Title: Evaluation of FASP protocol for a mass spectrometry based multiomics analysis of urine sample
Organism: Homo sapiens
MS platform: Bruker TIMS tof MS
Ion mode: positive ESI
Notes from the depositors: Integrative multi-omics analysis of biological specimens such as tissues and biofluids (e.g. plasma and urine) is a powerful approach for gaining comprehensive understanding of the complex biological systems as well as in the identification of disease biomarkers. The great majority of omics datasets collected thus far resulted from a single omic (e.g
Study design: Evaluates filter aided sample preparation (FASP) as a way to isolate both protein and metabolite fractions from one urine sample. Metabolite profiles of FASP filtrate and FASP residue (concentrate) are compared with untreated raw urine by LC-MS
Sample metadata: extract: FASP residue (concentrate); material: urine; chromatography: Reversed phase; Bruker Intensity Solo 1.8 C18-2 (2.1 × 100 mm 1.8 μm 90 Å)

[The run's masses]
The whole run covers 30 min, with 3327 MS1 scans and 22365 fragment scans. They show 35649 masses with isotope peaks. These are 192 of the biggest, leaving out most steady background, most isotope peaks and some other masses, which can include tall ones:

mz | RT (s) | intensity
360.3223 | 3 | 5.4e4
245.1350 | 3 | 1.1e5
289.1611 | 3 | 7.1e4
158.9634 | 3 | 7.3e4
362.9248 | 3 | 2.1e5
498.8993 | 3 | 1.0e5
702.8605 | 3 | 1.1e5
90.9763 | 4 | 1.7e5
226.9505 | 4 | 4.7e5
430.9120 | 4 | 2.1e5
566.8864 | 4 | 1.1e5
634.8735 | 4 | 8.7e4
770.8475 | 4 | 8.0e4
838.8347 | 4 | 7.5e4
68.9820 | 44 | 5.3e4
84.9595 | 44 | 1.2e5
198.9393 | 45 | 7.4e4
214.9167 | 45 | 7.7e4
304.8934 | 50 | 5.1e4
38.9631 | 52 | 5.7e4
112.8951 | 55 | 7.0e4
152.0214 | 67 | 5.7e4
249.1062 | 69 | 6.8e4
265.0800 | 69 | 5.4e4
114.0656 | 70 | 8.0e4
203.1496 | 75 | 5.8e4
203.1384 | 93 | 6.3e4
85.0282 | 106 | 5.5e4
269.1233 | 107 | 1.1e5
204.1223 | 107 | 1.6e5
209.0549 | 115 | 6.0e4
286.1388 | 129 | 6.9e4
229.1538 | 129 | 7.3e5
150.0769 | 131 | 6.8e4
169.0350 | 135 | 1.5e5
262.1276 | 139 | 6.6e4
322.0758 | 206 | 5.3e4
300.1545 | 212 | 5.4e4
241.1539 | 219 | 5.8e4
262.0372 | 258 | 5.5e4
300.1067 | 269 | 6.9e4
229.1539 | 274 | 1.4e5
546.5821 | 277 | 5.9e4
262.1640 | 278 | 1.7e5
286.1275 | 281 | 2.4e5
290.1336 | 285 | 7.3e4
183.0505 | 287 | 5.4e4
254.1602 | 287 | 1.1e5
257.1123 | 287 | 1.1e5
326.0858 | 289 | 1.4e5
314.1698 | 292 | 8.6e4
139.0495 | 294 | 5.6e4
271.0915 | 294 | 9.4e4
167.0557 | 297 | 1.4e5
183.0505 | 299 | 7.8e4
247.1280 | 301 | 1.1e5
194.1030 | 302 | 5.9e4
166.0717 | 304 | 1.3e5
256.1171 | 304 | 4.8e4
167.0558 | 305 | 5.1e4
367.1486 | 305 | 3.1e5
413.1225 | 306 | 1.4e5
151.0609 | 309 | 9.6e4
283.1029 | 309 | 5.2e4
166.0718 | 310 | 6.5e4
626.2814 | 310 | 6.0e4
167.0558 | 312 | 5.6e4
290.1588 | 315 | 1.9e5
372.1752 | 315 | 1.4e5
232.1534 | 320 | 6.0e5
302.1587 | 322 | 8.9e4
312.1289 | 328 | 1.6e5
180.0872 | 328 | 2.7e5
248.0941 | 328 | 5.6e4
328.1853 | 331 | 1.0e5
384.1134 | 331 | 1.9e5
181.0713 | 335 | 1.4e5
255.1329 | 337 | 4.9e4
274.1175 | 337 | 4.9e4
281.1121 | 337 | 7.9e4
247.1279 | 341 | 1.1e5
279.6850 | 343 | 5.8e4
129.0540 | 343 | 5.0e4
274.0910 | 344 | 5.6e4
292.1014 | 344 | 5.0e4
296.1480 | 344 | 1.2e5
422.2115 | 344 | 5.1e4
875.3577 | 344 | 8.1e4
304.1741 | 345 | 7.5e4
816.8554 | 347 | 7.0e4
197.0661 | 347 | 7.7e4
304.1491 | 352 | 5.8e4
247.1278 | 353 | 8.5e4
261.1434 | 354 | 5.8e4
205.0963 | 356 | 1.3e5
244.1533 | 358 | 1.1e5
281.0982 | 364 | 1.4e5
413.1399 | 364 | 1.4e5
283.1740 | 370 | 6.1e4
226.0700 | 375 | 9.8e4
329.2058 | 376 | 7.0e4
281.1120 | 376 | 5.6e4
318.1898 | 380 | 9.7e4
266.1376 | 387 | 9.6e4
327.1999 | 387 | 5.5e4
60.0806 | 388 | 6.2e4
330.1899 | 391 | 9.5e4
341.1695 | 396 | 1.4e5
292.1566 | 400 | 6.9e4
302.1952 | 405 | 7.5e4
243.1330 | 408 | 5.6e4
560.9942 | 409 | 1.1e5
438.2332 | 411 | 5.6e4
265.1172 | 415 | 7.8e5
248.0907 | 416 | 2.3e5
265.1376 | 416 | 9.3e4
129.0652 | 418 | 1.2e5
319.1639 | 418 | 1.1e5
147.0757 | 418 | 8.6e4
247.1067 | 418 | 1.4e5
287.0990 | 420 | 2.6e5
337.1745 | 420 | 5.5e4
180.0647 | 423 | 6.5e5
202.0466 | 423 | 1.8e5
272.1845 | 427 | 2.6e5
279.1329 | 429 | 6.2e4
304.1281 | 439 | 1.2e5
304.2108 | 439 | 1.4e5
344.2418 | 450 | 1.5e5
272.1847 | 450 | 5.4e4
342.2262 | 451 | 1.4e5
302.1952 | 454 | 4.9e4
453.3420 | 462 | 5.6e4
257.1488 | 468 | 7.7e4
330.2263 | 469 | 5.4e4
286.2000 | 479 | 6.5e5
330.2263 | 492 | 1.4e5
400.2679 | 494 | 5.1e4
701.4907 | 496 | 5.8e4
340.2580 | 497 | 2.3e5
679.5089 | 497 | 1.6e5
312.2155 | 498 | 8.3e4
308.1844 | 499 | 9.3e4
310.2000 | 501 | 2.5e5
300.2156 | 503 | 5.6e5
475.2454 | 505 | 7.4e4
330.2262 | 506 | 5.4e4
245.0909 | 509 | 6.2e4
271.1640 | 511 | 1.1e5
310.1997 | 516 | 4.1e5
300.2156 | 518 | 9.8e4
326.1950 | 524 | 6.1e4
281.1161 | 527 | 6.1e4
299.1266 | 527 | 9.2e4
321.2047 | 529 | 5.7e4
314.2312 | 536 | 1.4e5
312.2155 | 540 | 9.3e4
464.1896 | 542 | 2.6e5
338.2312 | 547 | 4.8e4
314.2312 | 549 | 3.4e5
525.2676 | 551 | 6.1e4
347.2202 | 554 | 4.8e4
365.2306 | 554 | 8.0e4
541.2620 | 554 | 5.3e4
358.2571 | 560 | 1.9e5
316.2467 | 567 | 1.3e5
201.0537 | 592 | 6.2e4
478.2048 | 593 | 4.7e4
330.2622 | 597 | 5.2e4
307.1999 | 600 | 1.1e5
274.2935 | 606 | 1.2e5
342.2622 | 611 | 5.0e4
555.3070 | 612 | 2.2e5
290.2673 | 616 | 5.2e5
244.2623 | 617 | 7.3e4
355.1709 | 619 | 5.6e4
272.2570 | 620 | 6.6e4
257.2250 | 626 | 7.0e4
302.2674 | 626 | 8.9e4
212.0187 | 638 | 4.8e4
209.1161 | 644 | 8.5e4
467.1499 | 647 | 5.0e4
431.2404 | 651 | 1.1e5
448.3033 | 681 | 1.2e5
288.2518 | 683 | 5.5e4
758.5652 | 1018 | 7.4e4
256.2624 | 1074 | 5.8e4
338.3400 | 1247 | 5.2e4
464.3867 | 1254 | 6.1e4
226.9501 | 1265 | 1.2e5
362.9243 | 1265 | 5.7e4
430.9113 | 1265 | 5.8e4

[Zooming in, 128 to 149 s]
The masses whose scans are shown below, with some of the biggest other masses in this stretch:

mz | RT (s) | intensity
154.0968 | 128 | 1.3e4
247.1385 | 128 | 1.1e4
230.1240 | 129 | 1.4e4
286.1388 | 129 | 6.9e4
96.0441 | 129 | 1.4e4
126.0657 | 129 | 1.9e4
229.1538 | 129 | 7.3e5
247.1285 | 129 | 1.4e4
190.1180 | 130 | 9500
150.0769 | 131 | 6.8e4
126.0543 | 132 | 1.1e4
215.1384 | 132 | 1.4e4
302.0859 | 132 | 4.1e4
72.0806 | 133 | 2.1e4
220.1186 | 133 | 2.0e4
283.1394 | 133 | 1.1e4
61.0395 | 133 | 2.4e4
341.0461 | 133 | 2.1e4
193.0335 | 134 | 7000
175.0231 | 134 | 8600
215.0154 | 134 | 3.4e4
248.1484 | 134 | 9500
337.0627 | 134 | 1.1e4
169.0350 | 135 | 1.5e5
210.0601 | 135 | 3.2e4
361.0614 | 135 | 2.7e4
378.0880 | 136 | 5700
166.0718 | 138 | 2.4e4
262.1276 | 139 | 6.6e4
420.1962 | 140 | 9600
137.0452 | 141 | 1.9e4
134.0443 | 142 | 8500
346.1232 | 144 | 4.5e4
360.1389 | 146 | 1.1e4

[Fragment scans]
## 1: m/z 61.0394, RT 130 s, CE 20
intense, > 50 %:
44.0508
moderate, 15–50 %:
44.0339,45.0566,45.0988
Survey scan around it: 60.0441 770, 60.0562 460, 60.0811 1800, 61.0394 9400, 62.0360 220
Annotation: Likely formula CH4N2O ([M+H]+, ion CH5N2O+). Much of the strong signal is not assigned to this ion.

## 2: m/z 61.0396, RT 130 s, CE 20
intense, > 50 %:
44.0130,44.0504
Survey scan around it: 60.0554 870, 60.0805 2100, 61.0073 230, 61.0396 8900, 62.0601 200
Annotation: Tentative composition CH5N2O+. Much of the strong signal is not assigned to this ion.

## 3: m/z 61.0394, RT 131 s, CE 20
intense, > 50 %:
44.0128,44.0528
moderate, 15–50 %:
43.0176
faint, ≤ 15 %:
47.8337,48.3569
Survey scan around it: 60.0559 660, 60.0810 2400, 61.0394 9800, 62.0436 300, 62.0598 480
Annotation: Ion formula CH5N2O+; adduct and structure open. A better scan would help confirm this. Much of the strong signal is not assigned to this ion.

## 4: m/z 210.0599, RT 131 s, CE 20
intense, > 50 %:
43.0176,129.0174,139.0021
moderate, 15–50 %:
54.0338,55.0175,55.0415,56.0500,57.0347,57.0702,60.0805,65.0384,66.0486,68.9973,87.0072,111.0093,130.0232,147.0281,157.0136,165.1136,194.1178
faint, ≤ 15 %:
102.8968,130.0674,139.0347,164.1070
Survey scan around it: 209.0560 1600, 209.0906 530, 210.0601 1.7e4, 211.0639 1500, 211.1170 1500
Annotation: Ion formula C6H12NO7+; adduct and structure open. Confidence 0.99. Class: Carboxylic acids and derivatives.
Peak assignments:
  m/z 147.0281 C5H7O5+ (loss of CH5NO2)
  m/z 129.0174 C5H5O4+
  m/z 87.0072 C3H3O3+
  m/z 68.9973 C3HO2+
  m/z 65.0384 C5H5+
  m/z 57.0702 C4H9+
  m/z 55.0175 C3H3O+
  m/z 43.0176 C2H3O+

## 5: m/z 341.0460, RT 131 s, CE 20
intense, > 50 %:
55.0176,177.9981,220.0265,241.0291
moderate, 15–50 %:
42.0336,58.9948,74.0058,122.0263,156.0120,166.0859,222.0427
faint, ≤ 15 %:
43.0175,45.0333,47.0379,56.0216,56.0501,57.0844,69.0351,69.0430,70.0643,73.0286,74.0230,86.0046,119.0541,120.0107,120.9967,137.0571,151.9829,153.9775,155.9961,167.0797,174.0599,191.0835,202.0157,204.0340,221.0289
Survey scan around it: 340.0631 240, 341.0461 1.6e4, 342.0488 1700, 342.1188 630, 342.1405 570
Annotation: Likely formula C10H16N2O7S2 ([M+H]+, ion C10H17N2O7S2+). Confidence 0.74. Class: Carboxylic acids and derivatives.
Chance of each structure for C10H16N2O7S2 [M+H]+:
  NC(CSSC(C(=O)CCC(=O)O)C(N)C(=O)O)C(=O)O, p=0.38
  other, p=0.62
Peak assignments:
  m/z 222.0427 C7H12NO5S+
  m/z 220.0265 C7H10NO5S+
  m/z 202.0157 C7H8NO4S+
  m/z 191.0835 C7H15N2O2S+
  m/z 166.0859 C9H12NO2+
  m/z 155.9961 C2H6NO5S+
  m/z 153.9775 C6H4NS2+
  m/z 122.0263 C3H8NO2S+
  m/z 120.0107 C3H6NO2S+
  m/z 86.0046 C3H4NS+
  m/z 74.0230 C2H4NO2+
  m/z 74.0058 C2H4NS+
  m/z 73.0286 C3H5O2+
  m/z 70.0643 C4H8N+
  m/z 58.9948 C2H3S+
  m/z 56.0501 C3H6N+
  m/z 55.0176 C3H3O+
  m/z 45.0333 C2H5O+
  m/z 43.0175 C2H3O+
  m/z 42.0336 C2H4N+

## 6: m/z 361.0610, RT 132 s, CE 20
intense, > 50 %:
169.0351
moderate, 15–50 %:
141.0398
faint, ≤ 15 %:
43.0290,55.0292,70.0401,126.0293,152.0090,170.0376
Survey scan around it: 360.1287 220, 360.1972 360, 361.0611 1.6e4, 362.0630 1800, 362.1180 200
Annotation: Formula only (level 4): ion C11H13N4O10+; adduct uncertain.
Peak assignments:
  m/z 169.0351 C5H5N4O3+
  m/z 126.0293 C4H4N3O2+
  m/z 55.0292 C2H3N2+

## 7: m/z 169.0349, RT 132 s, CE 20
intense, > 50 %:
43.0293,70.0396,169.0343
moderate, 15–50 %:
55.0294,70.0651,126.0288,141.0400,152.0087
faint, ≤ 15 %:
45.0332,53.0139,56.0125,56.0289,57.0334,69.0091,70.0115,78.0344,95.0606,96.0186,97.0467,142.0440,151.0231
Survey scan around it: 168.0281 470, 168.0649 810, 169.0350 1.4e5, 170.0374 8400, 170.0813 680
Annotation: Ion formula C5H5N4O3+; adduct and structure open. Confidence 1.00.
Peak assignments:
  m/z 169.0343 C5H5N4O3+ (precursor)
  m/z 141.0400 C4H5N4O2+ (loss of CO)
  m/z 126.0288 C4H4N3O2+ (loss of HNCO)
  m/z 96.0186 C3H2N3O+ (loss of C2H3NO2)
  m/z 56.0125 C2H2NO+
  m/z 55.0294 C2H3N2+
  m/z 53.0139 C2HN2+

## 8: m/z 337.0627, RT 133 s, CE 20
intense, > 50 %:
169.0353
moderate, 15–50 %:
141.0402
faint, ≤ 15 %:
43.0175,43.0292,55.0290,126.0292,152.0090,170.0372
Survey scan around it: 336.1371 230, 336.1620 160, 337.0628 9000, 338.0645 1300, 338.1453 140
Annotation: Ion formula C10H9N8O6+; adduct and structure open. Confidence 0.96.
Peak assignments:
  m/z 169.0353 C5H5N4O3+
  m/z 141.0402 C4H5N4O2+
  m/z 126.0292 C4H4N3O2+
  m/z 55.0290 C2H3N2+
  m/z 43.0175 C2H3O+

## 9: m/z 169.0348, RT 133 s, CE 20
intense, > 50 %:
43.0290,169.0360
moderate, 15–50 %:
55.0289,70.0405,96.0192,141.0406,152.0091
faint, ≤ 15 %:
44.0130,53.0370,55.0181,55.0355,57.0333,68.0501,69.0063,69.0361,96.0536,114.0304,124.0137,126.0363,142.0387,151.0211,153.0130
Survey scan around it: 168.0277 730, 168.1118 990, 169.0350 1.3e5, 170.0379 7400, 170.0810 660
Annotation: [M+H]+ of C5H4N4O3, probably Uric acid, O=c1[nH]c(=O)c2[nH]c(O)nc2[nH]1. Confidence 0.74.
Chance of each structure for C5H4N4O3 [M+H]+:
  Uric acid, O=c1[nH]c(=O)c2[nH]c(O)nc2[nH]1, p=0.74
  2,4-dihydro-1H-pyrazolo[4,3-d]pyrimidine-3,5,7-trione, O=c1[nH]c(=O)c2[nH][nH]c(=O)c2[nH]1, p=0.06
  other, p=0.20
Peak assignments:
  m/z 169.0360 C5H5N4O3+ (precursor)
  m/z 141.0406 C4H5N4O2+ (loss of CO)
  m/z 124.0137 C4H2N3O2+ (loss of CH3NO)
  m/z 96.0192 C3H2N3O+ (loss of C2H3NO2)
  m/z 57.0333 C3H5O+
  m/z 55.0289 C2H3N2+
  m/z 55.0181 C3H3O+
  m/z 44.0130 CH2NO+

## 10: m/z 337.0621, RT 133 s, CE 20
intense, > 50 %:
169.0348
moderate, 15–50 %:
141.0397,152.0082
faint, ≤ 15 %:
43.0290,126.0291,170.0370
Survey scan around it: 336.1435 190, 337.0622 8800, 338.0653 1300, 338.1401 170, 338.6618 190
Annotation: Appears at about the same time as scan 9, and the two masses fit one molecule, C5H4N4O3, as [M+H]+ there and [2M+H]+ here. So this ion is probably C10H9N8O6+.
Peak assignments:
  m/z 169.0348 C5H5N4O3+
  m/z 126.0291 C4H4N3O2+

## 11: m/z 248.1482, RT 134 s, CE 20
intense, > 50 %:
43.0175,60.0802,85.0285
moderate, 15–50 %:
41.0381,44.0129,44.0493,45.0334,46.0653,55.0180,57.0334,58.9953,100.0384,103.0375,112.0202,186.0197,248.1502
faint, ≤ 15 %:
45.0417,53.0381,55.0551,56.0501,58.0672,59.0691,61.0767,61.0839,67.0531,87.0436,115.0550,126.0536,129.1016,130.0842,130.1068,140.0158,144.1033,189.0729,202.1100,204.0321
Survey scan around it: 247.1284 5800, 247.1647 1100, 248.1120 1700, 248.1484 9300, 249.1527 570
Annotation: CAR 4:0;O, C11H21NO5, [M+H]+; acylcarnitine by its class-specific fragments. Only the carbons, unsaturation and extra oxygens of the chain are known.
Peak assignments:
  m/z 248.1502 C11H22NO5+ (precursor)
  m/z 126.0536 C6H8NO2+
  m/z 100.0384 C4H6NO2+
  m/z 87.0436 C4H7O2+
  m/z 85.0285 C4H5O2+
  m/z 67.0531 C5H7+
  m/z 60.0802 C3H10N+
  m/z 57.0334 C3H5O+
  m/z 56.0501 C3H6N+
  m/z 55.0180 C3H3O+
  m/z 53.0381 C4H5+
  m/z 46.0653 C2H8N+
  m/z 45.0334 C2H5O+
  m/z 44.0493 C2H6N+
  m/z 44.0129 CH2NO+
  m/z 43.0175 C2H3O+
  m/z 41.0381 C3H5+

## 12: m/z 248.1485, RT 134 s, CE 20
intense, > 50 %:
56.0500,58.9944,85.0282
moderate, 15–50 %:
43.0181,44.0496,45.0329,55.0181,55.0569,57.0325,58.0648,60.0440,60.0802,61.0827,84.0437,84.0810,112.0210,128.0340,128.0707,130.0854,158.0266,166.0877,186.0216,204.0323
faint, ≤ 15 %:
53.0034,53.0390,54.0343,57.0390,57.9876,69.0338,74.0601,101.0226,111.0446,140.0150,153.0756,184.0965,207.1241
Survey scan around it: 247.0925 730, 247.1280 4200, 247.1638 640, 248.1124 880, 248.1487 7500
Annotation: [M+H]+ of CAR 4:0;O, C11H21NO5 (rule-based lipid annotation).
Peak assignments:
  m/z 184.0965 C9H14NO3+
  m/z 153.0756 C5H13O5+ (loss of C6H9N)
  m/z 130.0854 C6H12NO2+
  m/z 128.0707 C6H10NO2+
  m/z 128.0340 C5H6NO3+
  m/z 101.0226 C4H5O3+
  m/z 85.0282 C4H5O2+
  m/z 84.0810 C5H10N+
  m/z 84.0437 C4H6NO+
  m/z 74.0601 C3H8NO+
  m/z 69.0338 C4H5O+
  m/z 60.0802 C3H10N+
  m/z 60.0440 C2H6NO+
  m/z 58.0648 C3H8N+
  m/z 57.0325 C3H5O+
  m/z 56.0500 C3H6N+
  m/z 55.0181 C3H3O+
  m/z 54.0343 C3H4N+
  m/z 53.0390 C4H5+
  m/z 45.0329 C2H5O+
  m/z 44.0496 C2H6N+
  m/z 43.0181 C2H3O+

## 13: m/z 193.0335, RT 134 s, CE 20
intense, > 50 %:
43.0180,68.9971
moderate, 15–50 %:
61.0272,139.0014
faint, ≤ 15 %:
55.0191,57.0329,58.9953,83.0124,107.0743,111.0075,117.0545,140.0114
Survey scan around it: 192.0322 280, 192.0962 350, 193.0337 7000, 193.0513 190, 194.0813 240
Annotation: Elutes with scan 4, and together they fit one molecule, C6H8O7, as [M+NH4]+ there and [M+H]+ here. That would make the ion C6H9O7+.
Peak assignments:
  m/z 111.0075 C5H3O3+
  m/z 83.0124 C4H3O2+
  m/z 68.9971 C3HO2+
  m/z 61.0272 C2H5O2+
  m/z 57.0329 C3H5O+
  m/z 43.0180 C2H3O+

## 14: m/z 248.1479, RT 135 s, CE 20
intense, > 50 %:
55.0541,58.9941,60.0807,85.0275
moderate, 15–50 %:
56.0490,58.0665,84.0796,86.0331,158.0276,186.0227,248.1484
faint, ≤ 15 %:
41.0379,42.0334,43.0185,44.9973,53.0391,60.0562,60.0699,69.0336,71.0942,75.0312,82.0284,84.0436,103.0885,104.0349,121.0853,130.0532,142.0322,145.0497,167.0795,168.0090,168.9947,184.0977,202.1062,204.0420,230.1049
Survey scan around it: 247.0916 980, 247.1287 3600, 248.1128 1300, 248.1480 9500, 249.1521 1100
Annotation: Level 3: CAR 4:0;O | C11H21NO5 | [M+H]+.
Peak assignments:
  m/z 248.1484 C11H22NO5+ (precursor)
  m/z 202.1062 C9H16NO4+ (loss of C2H6O)
  m/z 145.0497 C6H9O4+
  m/z 121.0853 C5H13O3+
  m/z 85.0275 C4H5O2+
  m/z 84.0796 C5H10N+
  m/z 84.0436 C4H6NO+
  m/z 82.0284 C4H4NO+
  m/z 69.0336 C4H5O+
  m/z 60.0807 C3H10N+
  m/z 56.0490 C3H6N+
  m/z 55.0541 C4H7+
  m/z 53.0391 C4H5+
  m/z 44.9973 CHO2+
  m/z 43.0185 C2H3O+
  m/z 42.0334 C2H4N+
  m/z 41.0379 C3H5+

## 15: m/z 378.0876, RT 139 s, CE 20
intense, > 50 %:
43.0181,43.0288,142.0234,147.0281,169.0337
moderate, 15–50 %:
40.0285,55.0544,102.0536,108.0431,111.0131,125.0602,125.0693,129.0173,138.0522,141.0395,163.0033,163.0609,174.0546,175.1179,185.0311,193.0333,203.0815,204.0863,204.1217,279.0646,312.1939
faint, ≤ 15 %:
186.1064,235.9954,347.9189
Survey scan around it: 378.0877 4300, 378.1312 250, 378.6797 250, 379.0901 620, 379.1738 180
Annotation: Tentative composition C12H12N9O6+. This ion alone may not settle the call. Confidence 0.80.
Peak assignments:
  m/z 204.0863 C9H10N5O+
  m/z 163.0609 C7H7N4O+
  m/z 147.0281 C5H7O5+
  m/z 142.0234 C4H4N3O3+
  m/z 129.0173 C5H5O4+
  m/z 108.0431 C6H6NO+
  m/z 55.0544 C4H7+
  m/z 43.0181 C2H3O+

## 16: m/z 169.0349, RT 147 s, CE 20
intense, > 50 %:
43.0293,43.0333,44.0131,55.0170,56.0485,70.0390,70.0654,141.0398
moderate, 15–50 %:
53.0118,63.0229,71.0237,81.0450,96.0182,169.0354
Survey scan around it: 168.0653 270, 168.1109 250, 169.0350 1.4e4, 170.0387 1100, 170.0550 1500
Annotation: [M+H]+ of C5H4N4O3: Uric acid, O=c1[nH]c(=O)c2[nH]c(O)nc2[nH]1. Confidence 0.92. Class: Imidazopyrimidines.
Chance of each structure for C5H4N4O3 [M+H]+:
  Uric acid, O=c1[nH]c(=O)c2[nH]c(O)nc2[nH]1, p=0.92
  other, p=0.08
Peak assignments:
  m/z 169.0354 C5H5N4O3+ (precursor)
  m/z 141.0398 C4H5N4O2+ (loss of CO)
  m/z 96.0182 C3H2N3O+ (loss of C2H3NO2)
  m/z 81.0450 C4H5N2+ (loss of CN2O3)
  m/z 71.0237 C2H3N2O+ (loss of C3H2N2O2)
  m/z 55.0170 C3H3O+
  m/z 44.0131 CH2NO+

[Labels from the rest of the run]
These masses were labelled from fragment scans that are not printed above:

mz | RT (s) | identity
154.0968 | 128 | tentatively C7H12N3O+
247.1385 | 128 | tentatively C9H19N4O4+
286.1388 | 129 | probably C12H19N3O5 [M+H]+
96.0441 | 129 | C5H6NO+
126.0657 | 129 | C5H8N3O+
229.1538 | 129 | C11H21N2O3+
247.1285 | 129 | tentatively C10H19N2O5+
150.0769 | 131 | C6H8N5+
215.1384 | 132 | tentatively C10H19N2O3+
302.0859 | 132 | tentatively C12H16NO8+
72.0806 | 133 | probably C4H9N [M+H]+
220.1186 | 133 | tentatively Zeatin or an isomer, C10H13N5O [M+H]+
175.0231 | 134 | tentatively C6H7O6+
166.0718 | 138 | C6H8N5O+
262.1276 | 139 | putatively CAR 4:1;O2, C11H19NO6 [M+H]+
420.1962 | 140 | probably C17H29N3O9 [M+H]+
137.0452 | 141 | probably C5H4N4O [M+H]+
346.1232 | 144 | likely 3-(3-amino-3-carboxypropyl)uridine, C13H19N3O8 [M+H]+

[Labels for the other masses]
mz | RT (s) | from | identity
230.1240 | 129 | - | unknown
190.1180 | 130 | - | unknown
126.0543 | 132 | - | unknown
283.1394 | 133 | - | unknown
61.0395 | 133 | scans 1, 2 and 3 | probably CH4N2O [M+H]+ (the spectrum may be mixed)
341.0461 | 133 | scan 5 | probably C10H16N2O7S2 [M+H]+
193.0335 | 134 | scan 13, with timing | probably [M+H]+ of the molecule that gives 210.0601 (C6H8O7)
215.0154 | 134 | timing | probably [M+Na]+ of the molecule that gives 210.0601 (C6H8O7)
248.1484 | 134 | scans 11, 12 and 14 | CAR 4:0;O, C11H21NO5 [M+H]+
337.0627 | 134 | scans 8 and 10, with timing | probably [2M+H]+ of the molecule that gives 169.0350 (likely Uric acid)
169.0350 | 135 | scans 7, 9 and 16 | likely Uric acid, C5H4N4O3 [M+H]+
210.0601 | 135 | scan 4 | C6H12NO7+, which with 193.0335 and 215.0154 fits [M+NH4]+ of C6H8O7
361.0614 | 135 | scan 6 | C11H13N4O10+
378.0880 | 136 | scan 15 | tentatively C12H12N9O6+
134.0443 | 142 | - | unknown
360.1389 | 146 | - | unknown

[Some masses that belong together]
- At 135 s, 2 masses probably come from one molecule, likely Uric acid (C5H4N4O3): 169.0350 [M+H]+ and 337.0627 [2M+H]+.
- At 135 s, 3 masses probably come from one molecule, C6H8O7: 210.0601 [M+NH4]+, 193.0335 [M+H]+ and 215.0154 [M+Na]+.